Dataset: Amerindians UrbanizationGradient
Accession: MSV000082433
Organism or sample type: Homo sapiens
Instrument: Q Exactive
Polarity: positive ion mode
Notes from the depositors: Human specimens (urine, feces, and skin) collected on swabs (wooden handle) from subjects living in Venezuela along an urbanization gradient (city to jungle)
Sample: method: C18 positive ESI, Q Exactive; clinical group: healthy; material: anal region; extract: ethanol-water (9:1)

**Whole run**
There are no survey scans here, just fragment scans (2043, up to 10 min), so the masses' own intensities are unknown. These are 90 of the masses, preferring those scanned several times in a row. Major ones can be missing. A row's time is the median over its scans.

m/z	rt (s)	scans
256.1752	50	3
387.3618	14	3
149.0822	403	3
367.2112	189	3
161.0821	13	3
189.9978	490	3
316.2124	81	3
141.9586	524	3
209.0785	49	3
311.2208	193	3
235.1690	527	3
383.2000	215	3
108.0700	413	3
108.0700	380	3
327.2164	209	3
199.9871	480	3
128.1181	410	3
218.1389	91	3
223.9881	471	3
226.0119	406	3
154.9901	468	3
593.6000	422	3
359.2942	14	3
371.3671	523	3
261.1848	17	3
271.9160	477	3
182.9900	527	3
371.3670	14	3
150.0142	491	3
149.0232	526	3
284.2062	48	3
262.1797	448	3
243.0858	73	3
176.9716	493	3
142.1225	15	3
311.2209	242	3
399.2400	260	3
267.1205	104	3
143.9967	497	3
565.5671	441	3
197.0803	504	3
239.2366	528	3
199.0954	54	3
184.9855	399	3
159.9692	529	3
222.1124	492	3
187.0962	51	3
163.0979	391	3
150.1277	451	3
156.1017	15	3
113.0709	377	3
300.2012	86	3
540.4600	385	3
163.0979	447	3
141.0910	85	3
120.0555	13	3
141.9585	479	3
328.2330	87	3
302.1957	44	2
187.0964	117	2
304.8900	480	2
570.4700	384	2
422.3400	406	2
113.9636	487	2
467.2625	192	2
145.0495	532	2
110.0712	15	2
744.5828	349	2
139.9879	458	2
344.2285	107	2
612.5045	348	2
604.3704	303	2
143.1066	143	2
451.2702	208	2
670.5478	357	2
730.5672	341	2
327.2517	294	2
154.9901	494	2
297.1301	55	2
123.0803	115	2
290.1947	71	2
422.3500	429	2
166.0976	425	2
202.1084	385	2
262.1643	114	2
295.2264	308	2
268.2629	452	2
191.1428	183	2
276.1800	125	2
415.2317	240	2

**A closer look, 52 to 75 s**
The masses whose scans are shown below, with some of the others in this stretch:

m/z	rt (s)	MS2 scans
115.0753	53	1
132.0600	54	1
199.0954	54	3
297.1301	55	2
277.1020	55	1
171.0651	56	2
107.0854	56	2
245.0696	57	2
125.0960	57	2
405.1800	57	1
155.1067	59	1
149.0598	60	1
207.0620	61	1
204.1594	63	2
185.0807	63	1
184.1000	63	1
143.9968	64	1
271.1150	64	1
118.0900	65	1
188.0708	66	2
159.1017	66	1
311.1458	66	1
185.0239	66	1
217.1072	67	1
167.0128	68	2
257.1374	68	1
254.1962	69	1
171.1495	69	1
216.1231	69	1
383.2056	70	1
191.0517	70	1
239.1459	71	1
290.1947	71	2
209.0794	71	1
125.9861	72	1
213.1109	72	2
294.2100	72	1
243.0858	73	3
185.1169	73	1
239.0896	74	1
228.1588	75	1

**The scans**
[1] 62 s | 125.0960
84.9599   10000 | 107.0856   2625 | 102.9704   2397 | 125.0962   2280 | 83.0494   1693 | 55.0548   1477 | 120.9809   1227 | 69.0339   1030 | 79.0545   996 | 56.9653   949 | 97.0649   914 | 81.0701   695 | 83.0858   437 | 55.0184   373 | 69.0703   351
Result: Best ion formula, uncertain: C8H13O+. Possibly formed in the source. Much of the strong signal is not assigned to this ion.

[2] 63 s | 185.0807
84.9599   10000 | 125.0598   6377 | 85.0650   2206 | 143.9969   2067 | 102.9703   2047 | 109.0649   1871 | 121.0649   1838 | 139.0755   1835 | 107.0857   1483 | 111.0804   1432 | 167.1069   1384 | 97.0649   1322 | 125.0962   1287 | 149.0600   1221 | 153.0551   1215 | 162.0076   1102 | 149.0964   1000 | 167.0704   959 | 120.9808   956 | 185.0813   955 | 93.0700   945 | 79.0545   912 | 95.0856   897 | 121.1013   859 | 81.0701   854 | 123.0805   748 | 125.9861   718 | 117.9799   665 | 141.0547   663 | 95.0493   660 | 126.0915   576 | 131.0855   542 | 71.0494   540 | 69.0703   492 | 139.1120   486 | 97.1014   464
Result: Likely formula C9H12O4 ([M+H]+, ion C9H13O4+).
Fragment ions:
- m/z 69.0703 C5H9+
- m/z 71.0494 C4H7O+
- m/z 79.0545 C6H7+
- m/z 81.0701 C6H9+
- m/z 85.0650 C5H9O+
- m/z 93.0700 C7H9+ loss of C2H4O4
- m/z 95.0493 C6H7O+ loss of C3H6O3
- m/z 95.0856 C7H11+ loss of C2H2O4
- m/z 97.0649 C6H9O+ loss of C3H4O3
- m/z 97.1014 C7H13+ loss of C2O4
- m/z 107.0857 C8H11+ loss of CH2O4
- m/z 109.0649 C7H9O+ loss of C2H4O3
- m/z 111.0804 C7H11O+ loss of C2H2O3
- m/z 121.0649 C8H9O+ loss of CH2O2 + H2O
- m/z 125.0598 C7H9O2+ loss of C2H4O2
- m/z 139.0755 C8H11O2+ loss of CH2O2
- m/z 141.0547 C7H9O3+ loss of C2H4O
- m/z 149.0600 C9H9O2+ loss of 2 H2O
- m/z 153.0551 C8H9O3+ loss of CH4O
- m/z 167.0704 C9H11O3+ loss of H2O
- m/z 185.0813 precursor

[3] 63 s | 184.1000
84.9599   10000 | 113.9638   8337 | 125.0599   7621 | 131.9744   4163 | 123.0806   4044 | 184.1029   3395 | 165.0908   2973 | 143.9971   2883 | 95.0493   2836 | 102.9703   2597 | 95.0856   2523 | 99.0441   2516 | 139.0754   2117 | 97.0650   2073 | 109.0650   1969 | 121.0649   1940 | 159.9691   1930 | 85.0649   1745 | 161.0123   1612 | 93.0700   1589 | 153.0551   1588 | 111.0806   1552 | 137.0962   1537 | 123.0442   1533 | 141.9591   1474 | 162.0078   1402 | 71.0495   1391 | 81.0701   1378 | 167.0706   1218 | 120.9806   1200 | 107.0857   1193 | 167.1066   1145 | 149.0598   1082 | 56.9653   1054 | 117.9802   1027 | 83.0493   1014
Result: Small ions: 107.0857 C8H11+. No formula scored well. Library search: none.

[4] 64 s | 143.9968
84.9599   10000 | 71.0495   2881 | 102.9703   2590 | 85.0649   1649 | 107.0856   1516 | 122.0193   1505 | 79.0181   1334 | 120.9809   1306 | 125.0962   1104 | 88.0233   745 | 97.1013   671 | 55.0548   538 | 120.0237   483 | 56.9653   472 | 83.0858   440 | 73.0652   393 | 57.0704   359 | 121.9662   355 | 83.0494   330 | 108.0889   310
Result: Probably not a sample metabolite as such: calcium adduct ion, CaC3H6NO3+.

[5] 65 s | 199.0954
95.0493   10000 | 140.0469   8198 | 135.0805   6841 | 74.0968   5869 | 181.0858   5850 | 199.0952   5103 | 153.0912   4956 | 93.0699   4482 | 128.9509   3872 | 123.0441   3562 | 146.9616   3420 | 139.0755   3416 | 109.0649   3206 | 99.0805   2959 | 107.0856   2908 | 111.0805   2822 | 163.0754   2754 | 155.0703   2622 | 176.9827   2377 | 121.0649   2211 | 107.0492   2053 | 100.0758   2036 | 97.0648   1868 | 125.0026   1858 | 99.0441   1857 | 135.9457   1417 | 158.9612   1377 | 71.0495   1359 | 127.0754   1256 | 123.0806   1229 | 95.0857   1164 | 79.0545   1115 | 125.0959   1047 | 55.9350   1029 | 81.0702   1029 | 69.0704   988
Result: Likely formula C10H14O4 ([M+H]+, ion C10H15O4+). A better scan would help confirm this.
Chance of each structure for C10H14O4 [M+H]+:
- 1-(2-methyl-5-oxooxolan-2-yl)pentane-1,4-dione, CC(=O)CCC(=O)C1(C)CCC(=O)O1: 16%
- CC1C2OC3(C)CC(=O)C1CC3(O)O2: 4%
- decane-2,3,8,9-tetrone, CC(=O)C(=O)CCCCC(=O)C(C)=O: 3%
- 2-(3-carboxy-2-hydroxypropyl)-3-methyl-2-cyclopentenone, CC1=C(CC(O)CC(=O)O)C(=O)CC1: 3%
- none of these: 74%
Fragment ions:
- m/z 69.0704 C5H9+
- m/z 71.0495 C4H7O+
- m/z 79.0545 C6H7+
- m/z 81.0702 C6H9+
- m/z 93.0699 C7H9+
- m/z 95.0493 C6H7O+
- m/z 95.0857 C7H11+
- m/z 97.0648 C6H9O+
- m/z 99.0441 C5H7O2+
- m/z 99.0805 C6H11O+
- m/z 107.0492 C7H7O+ loss of C3H8O3
- m/z 107.0856 C8H11+ loss of C2H4O4
- m/z 109.0649 C7H9O+ loss of C3H6O3
- m/z 111.0805 C7H11O+ loss of C3H4O3
- m/z 121.0649 C8H9O+ loss of C2H6O3
- m/z 123.0441 C7H7O2+ loss of C3H8O2
- m/z 127.0754 C7H11O2+ loss of C3H4O2
- m/z 135.0805 C9H11O+ loss of CH2O2 + H2O
- m/z 139.0755 C8H11O2+ loss of C2H4O2
- m/z 140.0469 C7H8O3+•
- m/z 153.0912 C9H13O2+ loss of CH2O2
- m/z 155.0703 C8H11O3+ loss of C2H4O
- m/z 163.0754 C10H11O2+ loss of 2 H2O
- m/z 181.0858 C10H13O3+ loss of H2O
- m/z 199.0952 precursor

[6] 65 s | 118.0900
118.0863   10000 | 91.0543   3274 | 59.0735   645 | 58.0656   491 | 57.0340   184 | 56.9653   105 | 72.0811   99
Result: No formula scored well. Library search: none.

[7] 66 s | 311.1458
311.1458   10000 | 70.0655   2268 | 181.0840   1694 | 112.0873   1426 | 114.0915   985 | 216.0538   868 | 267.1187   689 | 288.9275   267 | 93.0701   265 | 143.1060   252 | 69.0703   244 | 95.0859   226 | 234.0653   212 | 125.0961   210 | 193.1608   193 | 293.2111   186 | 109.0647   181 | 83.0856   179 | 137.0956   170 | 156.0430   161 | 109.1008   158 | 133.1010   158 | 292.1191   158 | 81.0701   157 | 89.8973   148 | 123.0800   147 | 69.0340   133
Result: Small ions: 133.1010 C10H13+, 114.0915 C6H12NO+, 109.1008 C8H13+, 95.0859 C7H11+, 93.0701 C7H9+, 83.0856 C6H11+, 81.0701 C6H9+, 70.0655 C4H8N+, 69.0703 C5H9+, 69.0340 C4H5O+. No formula scored well. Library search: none.

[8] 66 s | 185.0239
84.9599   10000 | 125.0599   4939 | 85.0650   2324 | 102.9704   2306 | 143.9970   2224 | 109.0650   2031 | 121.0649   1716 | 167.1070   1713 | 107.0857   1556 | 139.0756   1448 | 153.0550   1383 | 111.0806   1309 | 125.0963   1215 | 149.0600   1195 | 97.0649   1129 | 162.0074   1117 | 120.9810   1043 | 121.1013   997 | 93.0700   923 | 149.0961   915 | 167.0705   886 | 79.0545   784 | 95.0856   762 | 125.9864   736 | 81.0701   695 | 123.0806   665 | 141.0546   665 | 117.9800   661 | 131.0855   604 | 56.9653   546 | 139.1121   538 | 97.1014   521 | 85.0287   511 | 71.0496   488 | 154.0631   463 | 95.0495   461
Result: Probably not a sample metabolite as such: calcium adduct ion, CaC6H8N3Na+. A better scan would help confirm this.

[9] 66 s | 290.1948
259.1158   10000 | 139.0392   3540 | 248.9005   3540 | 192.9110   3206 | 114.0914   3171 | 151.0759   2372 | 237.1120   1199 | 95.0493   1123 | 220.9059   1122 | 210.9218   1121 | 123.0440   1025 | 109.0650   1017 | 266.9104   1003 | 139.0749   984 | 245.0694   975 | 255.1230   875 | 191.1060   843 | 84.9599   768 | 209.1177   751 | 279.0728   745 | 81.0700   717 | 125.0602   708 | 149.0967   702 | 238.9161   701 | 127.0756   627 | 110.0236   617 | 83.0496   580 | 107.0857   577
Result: Small ions: 127.0756 C7H11O2+, 107.0857 C8H11+, 83.0496 C5H7O+, 81.0700 C6H9+. No formula scored well. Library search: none.

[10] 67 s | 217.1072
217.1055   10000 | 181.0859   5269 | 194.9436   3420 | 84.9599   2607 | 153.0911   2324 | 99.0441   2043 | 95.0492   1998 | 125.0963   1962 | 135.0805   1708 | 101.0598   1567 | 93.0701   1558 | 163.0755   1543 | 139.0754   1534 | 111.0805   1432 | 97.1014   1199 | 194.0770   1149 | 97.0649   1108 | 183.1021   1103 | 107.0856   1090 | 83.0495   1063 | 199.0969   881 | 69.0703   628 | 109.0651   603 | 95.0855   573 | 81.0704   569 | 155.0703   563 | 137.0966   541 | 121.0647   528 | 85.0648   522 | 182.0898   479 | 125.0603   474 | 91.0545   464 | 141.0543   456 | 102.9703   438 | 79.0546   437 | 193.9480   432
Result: Neutral losses: H2O to 199.0969, 2 H2O to 181.0859, 3 H2O to 163.0755, CH2O2 + H2O to 153.0911. Small ions: 137.0966 C9H13O+, 125.0603 C7H9O2+, 111.0805 C7H11O+, 109.0651 C7H9O+, 107.0856 C8H11+, 101.0598 C5H9O2+, 97.1014 C7H13+, 97.0649 C6H9O+, 95.0855 C7H11+, 93.0701 C7H9+, 83.0495 C5H7O+, 81.0704 C6H9+, 79.0546 C6H7+, 69.0703 C5H9+. No formula scored well. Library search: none.

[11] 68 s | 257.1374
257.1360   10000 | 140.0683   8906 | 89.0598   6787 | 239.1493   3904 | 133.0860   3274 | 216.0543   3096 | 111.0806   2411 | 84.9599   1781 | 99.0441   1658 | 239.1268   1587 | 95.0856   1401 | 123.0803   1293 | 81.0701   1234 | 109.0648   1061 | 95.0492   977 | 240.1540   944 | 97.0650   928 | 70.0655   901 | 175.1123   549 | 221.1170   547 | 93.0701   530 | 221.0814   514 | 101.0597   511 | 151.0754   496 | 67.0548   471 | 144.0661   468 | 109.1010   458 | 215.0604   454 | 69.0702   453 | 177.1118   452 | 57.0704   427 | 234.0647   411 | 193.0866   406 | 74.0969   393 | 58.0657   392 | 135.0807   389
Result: Neutral losses: H2O to 239.1268, C6H10O4 to 111.0806, C6H10O5 to 95.0856. Small ions: 111.0806 C7H11O+, 109.1010 C8H13+, 97.0650 C6H9O+, 95.0856 C7H11+, 95.0492 C6H7O+, 93.0701 C7H9+, 89.0598 C4H9O2+, 81.0701 C6H9+, 70.0655 C4H8N+, 69.0702 C5H9+, 67.0548 C5H7+. No formula scored well. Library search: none.

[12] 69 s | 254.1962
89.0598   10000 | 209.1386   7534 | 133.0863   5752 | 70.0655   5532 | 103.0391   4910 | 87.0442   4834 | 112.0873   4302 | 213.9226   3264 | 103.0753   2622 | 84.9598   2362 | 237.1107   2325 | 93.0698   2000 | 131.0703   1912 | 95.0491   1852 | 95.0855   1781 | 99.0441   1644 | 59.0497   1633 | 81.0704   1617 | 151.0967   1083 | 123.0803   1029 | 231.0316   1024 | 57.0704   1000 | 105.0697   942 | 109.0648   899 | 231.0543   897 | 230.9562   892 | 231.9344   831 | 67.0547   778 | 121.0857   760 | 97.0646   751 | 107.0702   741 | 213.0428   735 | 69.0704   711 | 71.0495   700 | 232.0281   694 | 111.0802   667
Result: Best ion formula, uncertain: C11H28NO5+. A better scan would help confirm this.
Fragment ions:
- m/z 57.0704 C4H9+
- m/z 59.0497 C3H7O+
- m/z 67.0547 C5H7+
- m/z 69.0704 C5H9+
- m/z 71.0495 C4H7O+
- m/z 81.0704 C6H9+
- m/z 87.0442 C4H7O2+
- m/z 89.0598 C4H9O2+
- m/z 93.0698 C7H9+
- m/z 95.0491 C6H7O+
- m/z 95.0855 C7H11+
- m/z 97.0646 C6H9O+
- m/z 99.0441 C5H7O2+
- m/z 103.0391 C4H7O3+
- m/z 103.0753 C5H11O2+
- m/z 105.0697 C8H9+
- m/z 107.0702 C4H11O3+
- m/z 109.0648 C7H9O+
- m/z 111.0802 C7H11O+
- m/z 131.0703 C6H11O3+
- m/z 133.0863 C6H13O3+
- m/z 151.0967 C6H15O4+
- m/z 209.1386 C9H21O5+ loss of C2H7N

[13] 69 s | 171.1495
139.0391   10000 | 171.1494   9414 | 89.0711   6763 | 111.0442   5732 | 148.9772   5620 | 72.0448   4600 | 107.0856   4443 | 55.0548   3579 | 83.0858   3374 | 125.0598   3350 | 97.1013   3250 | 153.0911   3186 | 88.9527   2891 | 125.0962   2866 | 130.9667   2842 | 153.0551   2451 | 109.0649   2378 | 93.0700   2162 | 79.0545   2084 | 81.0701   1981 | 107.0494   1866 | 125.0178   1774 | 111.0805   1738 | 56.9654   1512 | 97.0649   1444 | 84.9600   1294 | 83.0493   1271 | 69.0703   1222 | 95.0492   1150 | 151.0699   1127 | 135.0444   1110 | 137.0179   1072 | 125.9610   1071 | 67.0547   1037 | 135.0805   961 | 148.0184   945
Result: Best ion formula, uncertain: C9H19N2O+.

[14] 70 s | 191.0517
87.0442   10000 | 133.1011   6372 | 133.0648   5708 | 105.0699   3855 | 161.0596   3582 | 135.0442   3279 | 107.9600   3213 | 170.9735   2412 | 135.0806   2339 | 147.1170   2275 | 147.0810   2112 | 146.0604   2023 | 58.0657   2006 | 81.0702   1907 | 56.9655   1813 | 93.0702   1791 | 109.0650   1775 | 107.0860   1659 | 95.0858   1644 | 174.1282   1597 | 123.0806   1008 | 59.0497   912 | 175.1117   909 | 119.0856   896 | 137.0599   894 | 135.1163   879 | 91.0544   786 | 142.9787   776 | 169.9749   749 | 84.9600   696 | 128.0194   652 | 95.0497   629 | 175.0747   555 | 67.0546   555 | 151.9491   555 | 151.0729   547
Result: Small ions: 119.0856 C9H11+, 105.0699 C8H9+, 93.0702 C7H9+, 91.0544 C7H7+, 67.0546 C5H7+, 59.0497 C3H7O+. No formula scored well. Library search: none.

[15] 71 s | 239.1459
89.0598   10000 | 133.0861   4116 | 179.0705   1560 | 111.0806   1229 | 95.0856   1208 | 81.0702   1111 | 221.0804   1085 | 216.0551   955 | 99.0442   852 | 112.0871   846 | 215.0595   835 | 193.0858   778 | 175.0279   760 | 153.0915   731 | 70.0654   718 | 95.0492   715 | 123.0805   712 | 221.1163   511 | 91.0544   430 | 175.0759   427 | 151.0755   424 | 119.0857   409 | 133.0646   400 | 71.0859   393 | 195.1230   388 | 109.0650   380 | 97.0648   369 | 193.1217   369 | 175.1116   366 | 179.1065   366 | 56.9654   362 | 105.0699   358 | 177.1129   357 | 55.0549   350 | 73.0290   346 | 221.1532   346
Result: Small ions: 111.0806 C7H11O+, 95.0856 C7H11+, 81.0702 C6H9+. No formula scored well. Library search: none.

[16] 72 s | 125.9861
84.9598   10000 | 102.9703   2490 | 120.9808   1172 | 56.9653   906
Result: Probably not a sample metabolite as such: calcium adduct ion, CaC3H4NO2+.

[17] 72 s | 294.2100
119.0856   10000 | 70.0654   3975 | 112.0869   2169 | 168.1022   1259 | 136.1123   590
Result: Small ions: 70.0654 C4H8N+. No formula scored well. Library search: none.

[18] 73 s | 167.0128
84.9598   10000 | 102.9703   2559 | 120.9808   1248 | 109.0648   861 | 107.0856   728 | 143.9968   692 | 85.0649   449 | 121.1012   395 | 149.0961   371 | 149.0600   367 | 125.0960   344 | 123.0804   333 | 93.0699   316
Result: Reads as inorganic or metal-containing ion.

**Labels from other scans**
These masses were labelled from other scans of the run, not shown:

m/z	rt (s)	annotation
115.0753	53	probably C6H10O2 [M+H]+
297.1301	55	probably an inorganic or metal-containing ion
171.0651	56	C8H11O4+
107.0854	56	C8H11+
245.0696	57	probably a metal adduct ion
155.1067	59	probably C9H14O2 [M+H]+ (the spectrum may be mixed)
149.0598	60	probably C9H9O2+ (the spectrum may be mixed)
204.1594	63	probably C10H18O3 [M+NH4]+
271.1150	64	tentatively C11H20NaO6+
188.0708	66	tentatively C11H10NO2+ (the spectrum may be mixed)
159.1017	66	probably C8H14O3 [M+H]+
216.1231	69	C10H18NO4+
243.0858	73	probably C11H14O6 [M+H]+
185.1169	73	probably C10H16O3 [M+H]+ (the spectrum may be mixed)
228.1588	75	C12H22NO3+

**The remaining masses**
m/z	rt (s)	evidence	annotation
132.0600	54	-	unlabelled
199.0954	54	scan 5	probably C10H14O4 [M+H]+
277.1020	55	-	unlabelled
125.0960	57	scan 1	tentatively C8H13O+ (the spectrum may be mixed)
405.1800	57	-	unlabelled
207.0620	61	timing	probably [M+Na]+ of the molecule that gives 185.0807 (C9H12O4)
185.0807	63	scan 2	probably C9H12O4 [M+H]+
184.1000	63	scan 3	unlabelled
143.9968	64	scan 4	probably a calcium adduct ion
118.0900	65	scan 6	unlabelled
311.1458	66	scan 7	unlabelled
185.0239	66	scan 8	probably a calcium adduct ion
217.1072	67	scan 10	unlabelled
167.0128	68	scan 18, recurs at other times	probably an inorganic or metal-containing ion (perhaps background, or a peak's tail)
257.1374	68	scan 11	unlabelled
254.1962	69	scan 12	tentatively C11H28NO5+
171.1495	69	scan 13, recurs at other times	tentatively C9H19N2O+ (perhaps background, or a peak's tail)
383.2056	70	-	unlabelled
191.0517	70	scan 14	unlabelled
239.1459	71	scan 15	unlabelled
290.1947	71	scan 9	unlabelled
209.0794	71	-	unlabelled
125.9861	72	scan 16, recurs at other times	probably a calcium adduct ion (perhaps background, or a peak's tail)
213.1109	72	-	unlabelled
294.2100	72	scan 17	unlabelled
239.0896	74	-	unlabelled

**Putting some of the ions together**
- At 63 s, 2 masses probably come from one molecule, C9H12O4: 185.0807 [M+H]+ and 207.0620 [M+Na]+.